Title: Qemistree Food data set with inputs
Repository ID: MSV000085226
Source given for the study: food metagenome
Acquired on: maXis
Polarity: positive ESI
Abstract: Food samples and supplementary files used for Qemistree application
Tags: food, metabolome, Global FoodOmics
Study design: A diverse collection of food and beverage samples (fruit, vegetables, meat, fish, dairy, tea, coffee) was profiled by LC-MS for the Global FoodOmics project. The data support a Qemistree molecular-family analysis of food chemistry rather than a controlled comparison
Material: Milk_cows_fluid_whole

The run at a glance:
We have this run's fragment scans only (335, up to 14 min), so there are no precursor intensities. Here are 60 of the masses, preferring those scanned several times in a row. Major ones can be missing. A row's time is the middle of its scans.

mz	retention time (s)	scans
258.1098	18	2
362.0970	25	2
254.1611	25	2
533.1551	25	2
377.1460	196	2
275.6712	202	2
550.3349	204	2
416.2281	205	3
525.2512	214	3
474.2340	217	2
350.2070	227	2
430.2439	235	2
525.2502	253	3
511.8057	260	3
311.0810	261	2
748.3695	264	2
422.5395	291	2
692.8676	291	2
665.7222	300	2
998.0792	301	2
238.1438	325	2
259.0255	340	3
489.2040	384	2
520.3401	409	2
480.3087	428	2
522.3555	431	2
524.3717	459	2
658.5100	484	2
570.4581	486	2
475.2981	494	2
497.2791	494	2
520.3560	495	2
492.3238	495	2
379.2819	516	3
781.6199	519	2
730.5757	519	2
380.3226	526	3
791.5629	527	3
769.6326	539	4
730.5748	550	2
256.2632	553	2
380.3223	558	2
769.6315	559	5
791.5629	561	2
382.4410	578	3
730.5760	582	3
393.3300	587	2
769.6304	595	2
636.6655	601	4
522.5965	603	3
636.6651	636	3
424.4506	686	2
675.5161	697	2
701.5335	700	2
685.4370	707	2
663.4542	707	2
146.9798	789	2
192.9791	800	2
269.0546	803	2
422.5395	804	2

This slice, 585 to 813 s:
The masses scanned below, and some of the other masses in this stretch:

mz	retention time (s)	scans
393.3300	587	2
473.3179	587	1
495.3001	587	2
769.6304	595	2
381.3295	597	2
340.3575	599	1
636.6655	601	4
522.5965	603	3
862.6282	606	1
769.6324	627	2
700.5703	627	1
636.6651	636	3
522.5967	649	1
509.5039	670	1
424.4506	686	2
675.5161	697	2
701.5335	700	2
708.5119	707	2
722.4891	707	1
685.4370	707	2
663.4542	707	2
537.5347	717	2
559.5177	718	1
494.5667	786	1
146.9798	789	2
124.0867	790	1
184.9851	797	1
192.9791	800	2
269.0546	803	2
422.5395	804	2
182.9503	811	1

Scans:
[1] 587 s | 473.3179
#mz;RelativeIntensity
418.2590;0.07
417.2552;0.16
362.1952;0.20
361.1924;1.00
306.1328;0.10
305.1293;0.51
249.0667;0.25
C29H46O3P+; most likely C29H45O3P as [M+H]+. No structure assigned. (p = 0.94). Class: Benzene and substituted derivatives.
Ranked candidates for C29H45O3P [M+H]+:
CC(C)(C)c1ccc(OP(C)(=O)Oc2ccc(C(C)(C)C)cc2C(C)(C)C)c(C(C)(C)C)c1: 25%
bis(2,4-ditert-butylphenyl) methyl phosphite, COP(Oc1ccc(C(C)(C)C)cc1C(C)(C)C)Oc1ccc(C(C)(C)C)cc1C(C)(C)C: 14%
Cc1cc(C(C)(C)C)c(OP(O)Oc2ccc(C(C)(C)C)cc2C(C)(C)C)c(C(C)(C)C)c1: 11%
none of these: 50%
Peak assignments:
m/z 417.2552 C25H38O3P+ (C4H8 lost)
m/z 361.1924 C21H30O3P+
m/z 305.1293 C17H22O3P+
m/z 249.0667 C13H14O3P+

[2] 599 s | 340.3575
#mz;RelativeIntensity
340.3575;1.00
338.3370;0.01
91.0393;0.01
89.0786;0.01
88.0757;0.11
Composition C22H46NO+; not identified further. (p = 0.95).
Ranked candidates for C22H45NO [M+H]+:
Docosanamide, CCCCCCCCCCCCCCCCCCCCCC(N)=O: 11%
4-octadecylmorpholine, CCCCCCCCCCCCCCCCCCN1CCOCC1: 4%
4-(16-methylheptadecyl)morpholine, CC(C)CCCCCCCCCCCCCCCN1CCOCC1: 3%
none of these: 82%
Peak assignments:
m/z 340.3575 C22H46NO+ (precursor)
m/z 88.0757 C4H10NO+

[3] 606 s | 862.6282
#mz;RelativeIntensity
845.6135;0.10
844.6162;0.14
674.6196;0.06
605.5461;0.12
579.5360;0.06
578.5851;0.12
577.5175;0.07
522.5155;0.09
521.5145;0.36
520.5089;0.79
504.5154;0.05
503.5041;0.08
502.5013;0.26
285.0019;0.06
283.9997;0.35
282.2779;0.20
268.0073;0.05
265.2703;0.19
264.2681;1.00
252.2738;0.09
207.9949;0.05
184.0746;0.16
Level 3: C46H87NO13 | [M+H]+ | Hex2Cer 18:1;O2/16:0 or isomer. Double-bond positions are not determined. Belongs to dihexosylceramide.
Peak assignments:
m/z 844.6162 C46H86NO12+ (H2O lost)
m/z 520.5089 C34H66NO2+
m/z 504.5154 C34H66NO+
m/z 282.2779 C18H36NO+
m/z 264.2681 C18H34N+

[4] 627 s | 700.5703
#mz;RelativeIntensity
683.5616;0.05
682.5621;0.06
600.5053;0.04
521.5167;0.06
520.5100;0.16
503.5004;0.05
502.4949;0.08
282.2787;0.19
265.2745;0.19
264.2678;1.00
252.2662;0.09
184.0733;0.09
Fragments are those of a hexosylceramide. Mass fits HexCer 18:1;O2/16:0, C40H77NO8, as [M+H]+. Double-bond positions are not determined.
Peak assignments:
m/z 682.5621 C40H76NO7+ (H2O lost)
m/z 520.5100 C34H66NO2+
m/z 502.4949 C34H64NO+
m/z 282.2787 C18H36NO+
m/z 264.2678 C18H34N+

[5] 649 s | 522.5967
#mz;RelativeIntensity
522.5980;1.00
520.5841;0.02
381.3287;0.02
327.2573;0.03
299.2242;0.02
Best ion formula, uncertain: C36H76N+.

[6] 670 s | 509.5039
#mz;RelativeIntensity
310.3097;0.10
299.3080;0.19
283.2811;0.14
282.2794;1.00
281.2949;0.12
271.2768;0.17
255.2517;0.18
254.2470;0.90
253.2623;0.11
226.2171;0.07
Tentatively N-[2-(tetradecanoylamino)ethyl]hexadecanamide, CCCCCCCCCCCCCCCC(=O)NCCNC(=O)CCCCCCCCCCCCC or a related isomer (C32H64N2O2, [M+H]+). (p = 0.50). Class: Fatty Acyls.
Peak assignments:
m/z 310.3097 C20H40NO+
m/z 282.2794 C18H36NO+
m/z 281.2949 C18H37N2+
m/z 254.2470 C16H32NO+
m/z 253.2623 C16H33N2+
m/z 226.2171 C14H28NO+

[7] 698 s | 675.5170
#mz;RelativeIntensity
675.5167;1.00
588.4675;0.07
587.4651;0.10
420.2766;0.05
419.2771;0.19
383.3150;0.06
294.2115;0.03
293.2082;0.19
Best ion formula, uncertain: C39H72NaO7+.
Peak assignments:
m/z 675.5167 C39H72NaO7+ (precursor)
m/z 419.2771 C23H40NaO5+
m/z 383.3150 C23H43O4+
m/z 293.2082 C16H30NaO3+

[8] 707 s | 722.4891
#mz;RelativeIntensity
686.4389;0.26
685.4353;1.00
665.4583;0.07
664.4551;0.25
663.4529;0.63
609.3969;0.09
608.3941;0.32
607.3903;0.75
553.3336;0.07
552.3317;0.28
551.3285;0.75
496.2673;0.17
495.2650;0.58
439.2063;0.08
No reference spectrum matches. Formula: undetermined.

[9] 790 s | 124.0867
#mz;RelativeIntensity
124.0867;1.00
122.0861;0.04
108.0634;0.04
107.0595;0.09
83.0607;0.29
Composition C6H10N3+; not identified further. (p = 1.00).
Peak assignments:
m/z 124.0867 C6H10N3+ (precursor)
m/z 107.0595 C6H7N2+ (NH3 lost)
m/z 83.0607 C4H7N2+ (C2H3N lost)

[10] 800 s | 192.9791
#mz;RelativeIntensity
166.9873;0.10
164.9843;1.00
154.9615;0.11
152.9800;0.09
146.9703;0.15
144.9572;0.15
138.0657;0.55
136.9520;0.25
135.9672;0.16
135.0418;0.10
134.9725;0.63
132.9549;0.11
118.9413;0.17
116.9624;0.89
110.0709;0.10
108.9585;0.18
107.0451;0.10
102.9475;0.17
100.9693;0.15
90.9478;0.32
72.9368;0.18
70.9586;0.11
Reads as inorganic or metal-containing ion. (p = 0.80)

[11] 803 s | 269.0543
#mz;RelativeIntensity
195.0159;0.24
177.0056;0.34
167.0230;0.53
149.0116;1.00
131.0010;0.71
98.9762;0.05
Reads as metal adduct ion. (p = 0.70)

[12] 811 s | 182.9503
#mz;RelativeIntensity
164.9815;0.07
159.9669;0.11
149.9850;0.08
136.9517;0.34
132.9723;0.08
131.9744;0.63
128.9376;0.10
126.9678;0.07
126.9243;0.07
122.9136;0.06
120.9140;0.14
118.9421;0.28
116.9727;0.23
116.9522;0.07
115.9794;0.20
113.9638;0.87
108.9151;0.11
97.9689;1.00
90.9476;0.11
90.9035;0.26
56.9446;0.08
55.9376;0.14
Reads as inorganic or metal-containing ion. (p = 0.80)

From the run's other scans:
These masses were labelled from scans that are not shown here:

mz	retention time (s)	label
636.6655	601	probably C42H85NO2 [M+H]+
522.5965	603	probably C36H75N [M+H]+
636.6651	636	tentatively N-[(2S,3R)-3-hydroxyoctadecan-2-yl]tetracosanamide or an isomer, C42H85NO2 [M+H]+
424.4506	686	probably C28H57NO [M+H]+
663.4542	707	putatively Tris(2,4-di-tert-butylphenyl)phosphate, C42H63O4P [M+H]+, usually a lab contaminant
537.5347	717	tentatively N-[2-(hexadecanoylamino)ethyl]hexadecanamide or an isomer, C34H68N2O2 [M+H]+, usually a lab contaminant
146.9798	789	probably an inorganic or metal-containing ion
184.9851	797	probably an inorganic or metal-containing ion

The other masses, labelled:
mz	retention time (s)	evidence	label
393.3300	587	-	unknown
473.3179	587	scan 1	probably C29H45O3P [M+H]+
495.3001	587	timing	probably [M+Na]+ of the molecule that gives 473.3179 (C29H45O3P)
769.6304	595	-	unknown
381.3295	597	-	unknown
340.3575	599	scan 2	C22H46NO+
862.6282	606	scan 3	tentatively Hex2Cer 18:1;O2/16:0 or an isomer, C46H87NO13 [M+H]+
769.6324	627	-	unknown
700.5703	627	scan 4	HexCer 18:1;O2/16:0, C40H77NO8 [M+H]+
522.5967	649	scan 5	tentatively C36H76N+
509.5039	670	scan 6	tentatively N-[2-(tetradecanoylamino)ethyl]hexadecanamide or an isomer, C32H64N2O2 [M+H]+, usually a lab contaminant
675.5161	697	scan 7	tentatively C39H72NaO7+
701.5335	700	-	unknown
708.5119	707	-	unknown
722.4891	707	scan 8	unknown
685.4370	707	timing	probably [M+Na]+ of the molecule that gives 663.4542 (putatively Tris(2,4-di-tert-butylphenyl)phosphate), usually a lab contaminant
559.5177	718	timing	probably [M+Na]+ of the molecule that gives 537.5347 (tentatively N-[2-(hexadecanoylamino)ethyl]hexadecanamide or an isomer), usually a lab contaminant
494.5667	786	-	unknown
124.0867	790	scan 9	C6H10N3+
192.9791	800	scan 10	probably an inorganic or metal-containing ion
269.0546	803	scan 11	probably a metal adduct ion
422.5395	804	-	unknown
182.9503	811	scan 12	probably an inorganic or metal-containing ion

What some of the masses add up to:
- At 587 s, 2 masses probably come from one molecule, C29H45O3P: 473.3179 [M+H]+ and 495.3001 [M+Na]+.
- At 707 s, 2 masses probably come from one molecule, putatively Tris(2,4-di-tert-butylphenyl)phosphate (C42H63O4P), usually a lab contaminant: 663.4542 [M+H]+ and 685.4370 [M+Na]+.
- At 717 s, 2 masses probably come from one molecule, tentatively N-[2-(hexadecanoylamino)ethyl]hexadecanamide or an isomer (C34H68N2O2), usually a lab contaminant: 537.5347 [M+H]+ and 559.5177 [M+Na]+.